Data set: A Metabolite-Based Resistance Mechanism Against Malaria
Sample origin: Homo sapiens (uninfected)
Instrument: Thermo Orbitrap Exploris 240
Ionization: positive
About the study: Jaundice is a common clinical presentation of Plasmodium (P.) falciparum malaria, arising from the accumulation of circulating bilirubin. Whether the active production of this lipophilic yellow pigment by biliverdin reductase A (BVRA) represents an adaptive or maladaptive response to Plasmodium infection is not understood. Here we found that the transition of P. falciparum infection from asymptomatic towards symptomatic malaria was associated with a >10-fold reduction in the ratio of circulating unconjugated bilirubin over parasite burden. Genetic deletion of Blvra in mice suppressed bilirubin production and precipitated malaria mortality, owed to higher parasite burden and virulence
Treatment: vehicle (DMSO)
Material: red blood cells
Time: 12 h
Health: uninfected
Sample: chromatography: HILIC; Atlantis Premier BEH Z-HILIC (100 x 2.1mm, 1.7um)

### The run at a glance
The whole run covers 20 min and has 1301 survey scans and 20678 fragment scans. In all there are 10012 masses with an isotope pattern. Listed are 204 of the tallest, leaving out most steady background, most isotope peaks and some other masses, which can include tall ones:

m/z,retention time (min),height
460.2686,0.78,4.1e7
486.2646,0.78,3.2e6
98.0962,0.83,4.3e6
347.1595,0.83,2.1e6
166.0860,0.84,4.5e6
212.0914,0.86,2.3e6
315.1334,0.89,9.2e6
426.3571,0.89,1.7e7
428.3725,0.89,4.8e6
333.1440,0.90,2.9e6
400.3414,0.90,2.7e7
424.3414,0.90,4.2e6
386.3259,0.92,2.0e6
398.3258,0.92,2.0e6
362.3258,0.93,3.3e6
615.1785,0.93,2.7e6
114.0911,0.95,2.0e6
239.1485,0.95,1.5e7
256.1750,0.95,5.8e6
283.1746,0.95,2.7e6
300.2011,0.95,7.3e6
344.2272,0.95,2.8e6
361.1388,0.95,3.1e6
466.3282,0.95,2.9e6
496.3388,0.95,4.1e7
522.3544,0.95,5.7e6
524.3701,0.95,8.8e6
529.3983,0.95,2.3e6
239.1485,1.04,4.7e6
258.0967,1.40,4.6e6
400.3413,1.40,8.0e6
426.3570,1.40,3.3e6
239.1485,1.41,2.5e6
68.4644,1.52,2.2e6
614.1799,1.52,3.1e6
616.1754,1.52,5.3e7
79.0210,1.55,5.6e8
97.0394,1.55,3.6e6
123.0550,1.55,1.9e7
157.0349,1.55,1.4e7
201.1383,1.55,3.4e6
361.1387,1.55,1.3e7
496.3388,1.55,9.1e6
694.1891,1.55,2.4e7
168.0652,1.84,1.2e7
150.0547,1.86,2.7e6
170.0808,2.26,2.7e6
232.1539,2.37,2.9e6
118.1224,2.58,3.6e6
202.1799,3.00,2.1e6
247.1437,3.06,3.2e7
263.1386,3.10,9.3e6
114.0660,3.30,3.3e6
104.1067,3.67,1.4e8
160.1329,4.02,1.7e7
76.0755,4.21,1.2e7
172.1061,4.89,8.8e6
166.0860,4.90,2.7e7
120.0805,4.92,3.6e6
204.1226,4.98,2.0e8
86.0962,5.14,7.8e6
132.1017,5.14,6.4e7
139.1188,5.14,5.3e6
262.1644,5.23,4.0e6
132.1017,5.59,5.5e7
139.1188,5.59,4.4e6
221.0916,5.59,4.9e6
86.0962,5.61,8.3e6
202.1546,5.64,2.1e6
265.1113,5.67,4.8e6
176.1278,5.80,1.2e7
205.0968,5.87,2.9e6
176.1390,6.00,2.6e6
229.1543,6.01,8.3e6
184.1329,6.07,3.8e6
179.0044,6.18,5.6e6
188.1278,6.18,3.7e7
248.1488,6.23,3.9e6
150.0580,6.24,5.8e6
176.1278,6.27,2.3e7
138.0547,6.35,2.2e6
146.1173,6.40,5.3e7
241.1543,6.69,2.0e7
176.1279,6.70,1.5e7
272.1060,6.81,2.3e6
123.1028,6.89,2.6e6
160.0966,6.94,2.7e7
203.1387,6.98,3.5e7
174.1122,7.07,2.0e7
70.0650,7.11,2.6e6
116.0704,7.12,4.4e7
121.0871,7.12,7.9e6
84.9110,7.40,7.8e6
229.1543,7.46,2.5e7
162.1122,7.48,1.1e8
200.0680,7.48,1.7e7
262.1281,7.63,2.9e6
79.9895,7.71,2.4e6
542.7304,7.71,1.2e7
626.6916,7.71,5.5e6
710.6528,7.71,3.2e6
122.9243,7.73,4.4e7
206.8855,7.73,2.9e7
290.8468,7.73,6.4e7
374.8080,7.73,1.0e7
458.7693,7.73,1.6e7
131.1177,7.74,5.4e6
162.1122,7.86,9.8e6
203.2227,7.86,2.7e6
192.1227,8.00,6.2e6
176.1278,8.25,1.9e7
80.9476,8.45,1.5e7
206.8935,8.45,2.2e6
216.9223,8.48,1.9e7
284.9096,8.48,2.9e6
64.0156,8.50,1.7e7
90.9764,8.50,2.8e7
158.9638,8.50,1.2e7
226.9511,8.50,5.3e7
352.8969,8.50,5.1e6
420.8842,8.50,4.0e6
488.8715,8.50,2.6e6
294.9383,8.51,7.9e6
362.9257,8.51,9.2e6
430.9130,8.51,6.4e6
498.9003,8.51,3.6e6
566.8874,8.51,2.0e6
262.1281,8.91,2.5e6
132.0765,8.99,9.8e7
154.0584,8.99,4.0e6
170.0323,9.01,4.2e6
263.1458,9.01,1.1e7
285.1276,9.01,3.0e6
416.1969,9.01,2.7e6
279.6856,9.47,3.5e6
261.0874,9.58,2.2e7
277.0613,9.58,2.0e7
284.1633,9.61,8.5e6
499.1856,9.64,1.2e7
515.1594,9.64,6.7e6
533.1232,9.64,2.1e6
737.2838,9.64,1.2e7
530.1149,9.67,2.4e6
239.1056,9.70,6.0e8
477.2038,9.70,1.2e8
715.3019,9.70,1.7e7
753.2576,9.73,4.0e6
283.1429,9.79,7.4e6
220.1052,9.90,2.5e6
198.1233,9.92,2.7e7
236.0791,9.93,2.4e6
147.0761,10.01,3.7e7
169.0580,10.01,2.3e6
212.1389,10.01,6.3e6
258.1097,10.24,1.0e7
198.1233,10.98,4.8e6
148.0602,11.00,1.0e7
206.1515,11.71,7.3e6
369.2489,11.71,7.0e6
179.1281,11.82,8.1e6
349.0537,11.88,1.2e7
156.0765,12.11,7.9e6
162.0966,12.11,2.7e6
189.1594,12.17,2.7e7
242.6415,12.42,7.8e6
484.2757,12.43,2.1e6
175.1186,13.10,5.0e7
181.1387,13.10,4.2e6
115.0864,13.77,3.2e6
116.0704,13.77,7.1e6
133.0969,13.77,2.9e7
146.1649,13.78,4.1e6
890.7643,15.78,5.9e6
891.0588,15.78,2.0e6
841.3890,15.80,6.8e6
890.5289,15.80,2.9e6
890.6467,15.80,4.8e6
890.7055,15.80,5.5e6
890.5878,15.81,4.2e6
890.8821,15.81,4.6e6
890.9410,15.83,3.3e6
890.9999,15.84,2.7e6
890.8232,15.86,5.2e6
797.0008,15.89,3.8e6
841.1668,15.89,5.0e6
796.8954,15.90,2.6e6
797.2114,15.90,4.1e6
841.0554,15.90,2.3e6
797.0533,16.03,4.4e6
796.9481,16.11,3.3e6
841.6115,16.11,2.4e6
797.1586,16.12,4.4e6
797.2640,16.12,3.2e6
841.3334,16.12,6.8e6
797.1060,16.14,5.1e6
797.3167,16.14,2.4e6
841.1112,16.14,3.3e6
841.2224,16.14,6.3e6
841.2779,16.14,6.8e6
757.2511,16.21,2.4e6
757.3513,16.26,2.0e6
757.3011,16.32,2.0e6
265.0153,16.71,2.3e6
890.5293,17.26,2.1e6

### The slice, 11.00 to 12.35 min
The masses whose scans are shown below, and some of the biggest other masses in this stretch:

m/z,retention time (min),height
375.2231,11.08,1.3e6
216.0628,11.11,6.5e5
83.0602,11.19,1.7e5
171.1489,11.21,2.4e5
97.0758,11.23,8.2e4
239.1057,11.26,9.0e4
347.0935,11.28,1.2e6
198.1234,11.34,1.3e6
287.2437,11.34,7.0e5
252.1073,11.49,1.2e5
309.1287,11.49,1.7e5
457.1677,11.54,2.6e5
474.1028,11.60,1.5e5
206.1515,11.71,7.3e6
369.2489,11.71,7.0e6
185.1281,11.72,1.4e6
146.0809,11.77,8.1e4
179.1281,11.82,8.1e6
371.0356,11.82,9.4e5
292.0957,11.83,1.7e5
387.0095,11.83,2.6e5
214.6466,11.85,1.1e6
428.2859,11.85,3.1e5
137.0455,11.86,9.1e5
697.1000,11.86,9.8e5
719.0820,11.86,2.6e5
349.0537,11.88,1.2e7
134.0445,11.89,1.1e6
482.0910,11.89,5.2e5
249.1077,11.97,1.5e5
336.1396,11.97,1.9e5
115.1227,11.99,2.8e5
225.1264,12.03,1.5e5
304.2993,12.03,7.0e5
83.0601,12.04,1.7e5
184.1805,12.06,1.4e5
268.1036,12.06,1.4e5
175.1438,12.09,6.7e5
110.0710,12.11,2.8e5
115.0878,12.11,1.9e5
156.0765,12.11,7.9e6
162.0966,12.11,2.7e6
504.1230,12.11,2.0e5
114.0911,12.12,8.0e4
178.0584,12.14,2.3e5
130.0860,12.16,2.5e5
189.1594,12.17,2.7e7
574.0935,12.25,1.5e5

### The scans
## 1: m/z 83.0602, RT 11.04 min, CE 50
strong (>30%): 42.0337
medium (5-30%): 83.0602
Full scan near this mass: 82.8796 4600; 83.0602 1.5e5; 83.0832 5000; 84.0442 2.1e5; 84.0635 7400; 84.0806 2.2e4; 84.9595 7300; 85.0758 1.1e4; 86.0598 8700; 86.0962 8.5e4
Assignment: The ion is C4H7N2+. A better scan would help confirm this. Estimated probability 0.98.
Peaks:
m/z 42.0337 C2H4N+
m/z 83.0602 C4H7N2+ (precursor)

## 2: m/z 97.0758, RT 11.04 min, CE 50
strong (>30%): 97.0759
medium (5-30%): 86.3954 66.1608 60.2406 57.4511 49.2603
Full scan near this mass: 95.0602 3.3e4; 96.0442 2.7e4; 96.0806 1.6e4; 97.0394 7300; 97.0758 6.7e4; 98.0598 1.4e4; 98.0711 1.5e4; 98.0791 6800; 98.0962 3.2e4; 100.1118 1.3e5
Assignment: The ion is C5H9N2+. A better scan would help confirm this.

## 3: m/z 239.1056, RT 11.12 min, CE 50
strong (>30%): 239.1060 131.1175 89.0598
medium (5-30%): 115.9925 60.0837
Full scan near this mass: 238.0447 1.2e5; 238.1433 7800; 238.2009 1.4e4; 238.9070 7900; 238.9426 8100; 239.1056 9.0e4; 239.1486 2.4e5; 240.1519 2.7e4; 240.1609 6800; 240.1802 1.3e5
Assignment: Ion formula probably C8H19N2O4S+. Estimated probability 0.60. The spectrum may be mixed.
Peaks:
m/z 89.0598 C4H9O2+
m/z 131.1175 C6H15N2O+
m/z 239.1060 C8H19N2O4S+ (precursor)
Candidates for C8H18N2O4S [M+H]+, with the chance of each:
4-(2-Hydroxyethyl)-1-piperazineethanesulfonic acid, O=S(=O)(O)CCN1CCN(CCO)CC1 37%
something else 63%

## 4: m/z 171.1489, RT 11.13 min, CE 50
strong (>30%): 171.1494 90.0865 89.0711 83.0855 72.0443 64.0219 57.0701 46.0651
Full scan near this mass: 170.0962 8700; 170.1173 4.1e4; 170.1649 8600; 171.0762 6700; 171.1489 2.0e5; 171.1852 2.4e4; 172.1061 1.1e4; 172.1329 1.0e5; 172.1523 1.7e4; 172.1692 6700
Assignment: [M+H]+ of C9H18N2O, probably 3-Cyclohexyl-1,1-dimethylurea, CN(C)C(=O)NC1CCCCC1. Estimated probability 0.88.
Peaks:
m/z 46.0651 C2H8N+
m/z 57.0701 C4H9+
m/z 72.0443 C3H6NO+
m/z 83.0855 C6H11+ (piece *C1CCCCC1)
m/z 89.0711 C3H9N2O+
m/z 171.1494 C9H19N2O+ (precursor)
Candidates for C9H18N2O [M+H]+, with the chance of each:
3-Cyclohexyl-1,1-dimethylurea, CN(C)C(=O)NC1CCCCC1 88%
something else 12%

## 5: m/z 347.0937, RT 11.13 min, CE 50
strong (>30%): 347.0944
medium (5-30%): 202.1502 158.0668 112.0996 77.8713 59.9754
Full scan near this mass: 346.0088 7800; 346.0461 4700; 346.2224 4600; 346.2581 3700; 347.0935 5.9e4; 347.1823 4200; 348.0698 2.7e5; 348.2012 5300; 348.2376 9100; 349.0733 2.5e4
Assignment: The ion is C10H23N2O7S2+. A better scan would help confirm this.

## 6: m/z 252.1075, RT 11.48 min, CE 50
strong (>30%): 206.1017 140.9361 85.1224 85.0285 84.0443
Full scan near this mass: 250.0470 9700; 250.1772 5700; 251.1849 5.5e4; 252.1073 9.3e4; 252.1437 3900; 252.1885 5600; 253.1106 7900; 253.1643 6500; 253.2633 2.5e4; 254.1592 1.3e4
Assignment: The ion is C9H18NO7+. Estimated probability 0.93.
Peaks:
m/z 84.0443 C4H6NO+
m/z 85.0285 C4H5O2+
m/z 206.1017 C8H16NO5+
Candidates for C9H17NO7 [M+H]+, with the chance of each:
CC(OC(C(N)C=O)C(O)C(O)CO)C(=O)O 43%
3-aminopropyl beta-galactopyranosiduronic acid, NCCCOC1OC(C(=O)O)C(O)C(O)C1O 4%
CC1OC(OCC(N)C(=O)O)C(O)C(O)C1O 3%
something else 50%

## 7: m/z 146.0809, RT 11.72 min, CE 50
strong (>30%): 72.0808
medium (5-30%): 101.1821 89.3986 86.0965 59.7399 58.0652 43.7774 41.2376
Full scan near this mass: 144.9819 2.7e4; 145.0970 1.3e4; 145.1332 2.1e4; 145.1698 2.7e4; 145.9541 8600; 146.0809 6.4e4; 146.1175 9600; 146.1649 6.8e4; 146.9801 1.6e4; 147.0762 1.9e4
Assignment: Ion C6H12NO3+, likely [M+H]+ of C6H11NO3; structure open. Estimated probability 0.83. The spectrum may be mixed.
Peaks:
m/z 58.0652 C3H8N+
m/z 72.0808 C4H10N+

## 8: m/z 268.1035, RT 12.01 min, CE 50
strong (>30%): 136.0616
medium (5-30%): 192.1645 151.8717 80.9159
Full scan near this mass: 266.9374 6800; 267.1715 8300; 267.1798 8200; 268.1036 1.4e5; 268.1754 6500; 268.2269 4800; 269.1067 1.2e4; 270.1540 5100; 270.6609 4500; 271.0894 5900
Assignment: The ion is C10H14N5O4+. Estimated probability 0.94.
Peaks:
m/z 136.0616 C5H6N5+
Candidates for C10H13N5O4 [M+H]+, with the chance of each:
2-(hydroxymethyl)-5-(2-imino-1H-purin-9-yl)oxolane-3,4-diol, N=c1nc2c(c[nH]1)ncn2C1OC(CO)C(O)C1O 16%
Adenosine, Nc1ncnc2c1ncn2C1OC(CO)C(O)C1O 6%
2-(6-aminopurin-9-yl)oxane-3,4,5-triol, Nc1ncnc2c1ncn2C1OCC(O)C(O)C1O 4%
something else 74%

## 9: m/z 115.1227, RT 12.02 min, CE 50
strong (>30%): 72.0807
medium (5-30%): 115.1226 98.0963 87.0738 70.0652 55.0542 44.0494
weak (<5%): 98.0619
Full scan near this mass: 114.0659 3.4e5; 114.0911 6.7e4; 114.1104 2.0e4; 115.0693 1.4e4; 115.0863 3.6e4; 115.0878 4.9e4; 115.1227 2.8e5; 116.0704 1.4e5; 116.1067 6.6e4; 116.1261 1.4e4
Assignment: Ion C6H15N2+, likely [M+H]+ of C6H14N2; structure open. Estimated probability 0.74.
Peaks:
m/z 44.0494 C2H6N+
m/z 55.0542 C4H7+
m/z 70.0652 C4H8N+
m/z 72.0807 C4H10N+
m/z 98.0963 C6H12N+
m/z 115.1226 C6H15N2+ (precursor)
Candidates for C6H14N2 [M+H]+, with the chance of each:
2,4,5-trimethylimidazolidine, CC1NC(C)C(C)N1 5%
2-methyl-1,3-diazepane, CC1NCCCCN1 4%
N'-ethenylbutane-1,4-diamine, C=CNCCCCN 4%
2-(aziridin-1-yl)-2-methylpropan-1-amine, CC(C)(CN)N1CC1 3%
something else 84%

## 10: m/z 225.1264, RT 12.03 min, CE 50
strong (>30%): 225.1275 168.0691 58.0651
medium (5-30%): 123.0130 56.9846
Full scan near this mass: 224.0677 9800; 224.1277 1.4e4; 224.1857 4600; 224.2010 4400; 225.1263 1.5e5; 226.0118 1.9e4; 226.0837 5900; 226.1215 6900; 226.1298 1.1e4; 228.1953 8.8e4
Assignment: The ion is C8H21N2O3S+. Estimated probability 0.98.
Peaks:
m/z 58.0651 C3H8N+
m/z 168.0691 C5H14NO3S+
m/z 225.1275 C8H21N2O3S+ (precursor)

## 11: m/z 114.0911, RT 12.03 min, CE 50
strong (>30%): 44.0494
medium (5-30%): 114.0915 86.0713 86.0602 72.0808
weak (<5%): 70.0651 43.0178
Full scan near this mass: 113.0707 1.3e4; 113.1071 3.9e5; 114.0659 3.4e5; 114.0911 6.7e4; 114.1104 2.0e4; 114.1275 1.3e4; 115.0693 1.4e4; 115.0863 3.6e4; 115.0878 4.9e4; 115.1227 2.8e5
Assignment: The ion is C6H12NO+. Estimated probability 0.97.
Peaks:
m/z 43.0178 C2H3O+
m/z 44.0494 C2H6N+
m/z 70.0651 C4H8N+
m/z 72.0808 C4H10N+
m/z 86.0602 C4H8NO+
m/z 114.0915 C6H12NO+ (precursor)

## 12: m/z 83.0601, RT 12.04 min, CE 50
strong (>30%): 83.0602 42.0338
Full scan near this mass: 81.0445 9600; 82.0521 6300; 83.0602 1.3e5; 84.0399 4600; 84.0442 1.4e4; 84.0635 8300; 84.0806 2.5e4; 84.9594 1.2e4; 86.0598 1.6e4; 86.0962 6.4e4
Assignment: The ion is C4H7N2+. Estimated probability 0.99.
Peaks:
m/z 42.0338 C2H4N+
m/z 83.0602 C4H7N2+ (precursor)

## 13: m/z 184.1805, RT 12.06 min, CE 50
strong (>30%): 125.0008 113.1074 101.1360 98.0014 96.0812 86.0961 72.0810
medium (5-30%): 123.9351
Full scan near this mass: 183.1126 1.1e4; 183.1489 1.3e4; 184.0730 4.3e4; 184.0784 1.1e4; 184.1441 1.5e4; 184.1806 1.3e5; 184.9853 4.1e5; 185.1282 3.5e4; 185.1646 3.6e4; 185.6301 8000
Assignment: The ion is C10H22N3+. Estimated probability 0.99.
Peaks:
m/z 72.0810 C4H10N+
m/z 86.0961 C5H12N+
m/z 96.0812 C6H10N+
m/z 113.1074 C6H13N2+

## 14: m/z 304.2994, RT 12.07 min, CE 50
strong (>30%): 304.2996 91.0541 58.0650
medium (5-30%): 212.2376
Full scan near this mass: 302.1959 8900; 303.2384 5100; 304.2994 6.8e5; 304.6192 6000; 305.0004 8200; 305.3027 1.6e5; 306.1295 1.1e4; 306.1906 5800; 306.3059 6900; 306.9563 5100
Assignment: [M]+ of C21H38N: Benzododecinium, CCCCCCCCCCCC[N+](C)(C)Cc1ccccc1, or an isomer much like it. Estimated probability 0.97.
Peaks:
m/z 58.0650 C3H8N+
m/z 91.0541 C7H7+
m/z 212.2376 C14H30N+
m/z 304.2996 C21H38N+ (precursor)

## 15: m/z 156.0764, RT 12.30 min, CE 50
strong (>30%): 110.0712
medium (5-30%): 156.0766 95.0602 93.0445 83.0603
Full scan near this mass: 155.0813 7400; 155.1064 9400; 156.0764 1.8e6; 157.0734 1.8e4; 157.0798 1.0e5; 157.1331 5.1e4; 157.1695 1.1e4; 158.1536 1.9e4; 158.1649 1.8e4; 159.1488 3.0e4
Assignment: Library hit: histidine; C6H9N3O2; [M+H]+; NC(Cc1cnc[nH]1)C(=O)O.
Peaks:
m/z 83.0603 C4H7N2+ (piece *Cc1cnc[nH]1)
m/z 93.0445 C5H5N2+
m/z 95.0602 C5H7N2+
m/z 110.0712 C5H8N3+ histidine immonium
m/z 156.0766 C6H10N3O2+ (precursor)

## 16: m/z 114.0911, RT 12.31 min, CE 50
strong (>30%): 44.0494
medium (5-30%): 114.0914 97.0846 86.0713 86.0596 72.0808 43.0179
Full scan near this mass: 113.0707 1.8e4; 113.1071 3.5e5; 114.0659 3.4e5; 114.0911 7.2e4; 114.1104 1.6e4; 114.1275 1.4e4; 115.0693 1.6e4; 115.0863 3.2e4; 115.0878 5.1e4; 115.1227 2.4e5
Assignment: The ion is C6H12NO+. Estimated probability 0.97.
Peaks:
m/z 43.0179 C2H3O+
m/z 44.0494 C2H6N+
m/z 72.0808 C4H10N+
m/z 86.0596 C4H8NO+
m/z 114.0914 C6H12NO+ (precursor)

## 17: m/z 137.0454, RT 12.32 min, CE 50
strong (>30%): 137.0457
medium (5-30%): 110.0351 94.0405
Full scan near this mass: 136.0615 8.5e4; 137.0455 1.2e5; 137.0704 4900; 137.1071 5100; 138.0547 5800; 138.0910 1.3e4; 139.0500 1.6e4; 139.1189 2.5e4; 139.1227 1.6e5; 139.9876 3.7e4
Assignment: Ion C5H5N4O+, likely [M+H]+ of C5H4N4O; structure open. A better scan would help confirm this. Estimated probability 0.80.
Peaks:
m/z 94.0405 C4H4N3+
m/z 110.0351 C4H4N3O+
m/z 137.0457 C5H5N4O+ (precursor)
Candidates for C5H4N4O [M+H]+, with the chance of each:
Allopurinol, Oc1ncnc2n[nH]cc12 33%
3-imidazol-1-yl-1,2,4-oxadiazole, c1cn(-c2ncon2)cn1 6%
2-oxoimidazolidine-1,5-dicarbonitrile, N#CC1CNC(=O)N1C#N 5%
something else 56%

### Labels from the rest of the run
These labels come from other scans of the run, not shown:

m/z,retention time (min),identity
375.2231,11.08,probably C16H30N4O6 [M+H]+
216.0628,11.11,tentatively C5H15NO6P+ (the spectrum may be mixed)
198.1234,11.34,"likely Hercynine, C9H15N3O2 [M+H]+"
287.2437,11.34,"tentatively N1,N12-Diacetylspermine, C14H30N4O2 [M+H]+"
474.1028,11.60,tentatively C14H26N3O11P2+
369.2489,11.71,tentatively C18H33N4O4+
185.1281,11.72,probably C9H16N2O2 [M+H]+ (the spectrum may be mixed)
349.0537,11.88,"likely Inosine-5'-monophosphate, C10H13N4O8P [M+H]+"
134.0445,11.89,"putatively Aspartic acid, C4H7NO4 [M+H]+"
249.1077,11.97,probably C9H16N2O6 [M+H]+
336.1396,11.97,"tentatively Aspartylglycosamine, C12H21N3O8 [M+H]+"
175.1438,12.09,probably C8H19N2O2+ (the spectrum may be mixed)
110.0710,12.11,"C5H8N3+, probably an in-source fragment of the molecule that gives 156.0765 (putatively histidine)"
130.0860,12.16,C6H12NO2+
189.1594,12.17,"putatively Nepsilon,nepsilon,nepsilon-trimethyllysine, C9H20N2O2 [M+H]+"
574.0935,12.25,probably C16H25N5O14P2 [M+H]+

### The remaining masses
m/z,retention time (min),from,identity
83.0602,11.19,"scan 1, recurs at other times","probably C4H7N2+ (perhaps background, or a peak's tail)"
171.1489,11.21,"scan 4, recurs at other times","likely 3-Cyclohexyl-1,1-dimethylurea, C9H18N2O [M+H]+ (perhaps background, or a peak's tail)"
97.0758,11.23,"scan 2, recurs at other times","probably C5H9N2+ (perhaps background, or a peak's tail)"
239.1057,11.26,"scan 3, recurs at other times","tentatively C8H19N2O4S+ (the spectrum may be mixed) (perhaps background, or a peak's tail)"
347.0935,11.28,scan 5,probably C10H23N2O7S2+
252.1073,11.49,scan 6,C9H18NO7+
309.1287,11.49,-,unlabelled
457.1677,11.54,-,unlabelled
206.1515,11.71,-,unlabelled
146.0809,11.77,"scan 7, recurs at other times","probably C6H11NO3 [M+H]+ (the spectrum may be mixed) (perhaps background, or a peak's tail)"
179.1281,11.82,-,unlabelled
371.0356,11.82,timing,probably [M+Na]+ of the molecule that gives 349.0537 (likely Inosine-5'-monophosphate)
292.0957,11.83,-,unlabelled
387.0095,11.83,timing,probably [M+K]+ of the molecule that gives 349.0537 (likely Inosine-5'-monophosphate)
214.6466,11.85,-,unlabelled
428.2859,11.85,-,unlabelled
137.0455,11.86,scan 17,probably C5H4N4O [M+H]+
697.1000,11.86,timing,probably [2M+H]+ of the molecule that gives 349.0537 (likely Inosine-5'-monophosphate)
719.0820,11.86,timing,probably [2M+Na]+ of the molecule that gives 349.0537 (likely Inosine-5'-monophosphate)
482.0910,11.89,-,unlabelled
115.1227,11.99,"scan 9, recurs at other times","probably C6H14N2 [M+H]+ (perhaps background, or a peak's tail)"
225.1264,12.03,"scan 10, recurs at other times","C8H21N2O3S+ (perhaps background, or a peak's tail)"
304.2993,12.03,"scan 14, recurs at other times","Benzododecinium or an isomer, C21H38N [M]+, usually a lab contaminant (perhaps background, or a peak's tail)"
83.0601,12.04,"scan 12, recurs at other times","C4H7N2+ (perhaps background, or a peak's tail)"
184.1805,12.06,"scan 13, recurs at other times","C10H22N3+ (perhaps background, or a peak's tail)"
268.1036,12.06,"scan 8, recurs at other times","C10H14N5O4+ (perhaps background, or a peak's tail)"
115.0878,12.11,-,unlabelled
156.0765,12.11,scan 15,"putatively histidine, C6H9N3O2 [M+H]+"
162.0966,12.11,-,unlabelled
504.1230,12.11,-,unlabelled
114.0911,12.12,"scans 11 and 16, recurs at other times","C6H12NO+ (perhaps background, or a peak's tail)"
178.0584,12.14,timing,probably [M+Na]+ of the molecule that gives 156.0765 (putatively histidine)

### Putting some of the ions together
- At 11.88 min, 5 masses probably come from one molecule, likely Inosine-5'-monophosphate (C10H13N4O8P): 349.0537 [M+H]+, 371.0356 [M+Na]+, 387.0095 [M+K]+, 697.1000 [2M+H]+ and 719.0820 [2M+Na]+.
- At 12.11 min, 3 masses probably come from one molecule, putatively histidine (C6H9N3O2): 156.0765 [M+H]+, 178.0584 [M+Na]+ and 110.0710 fragment.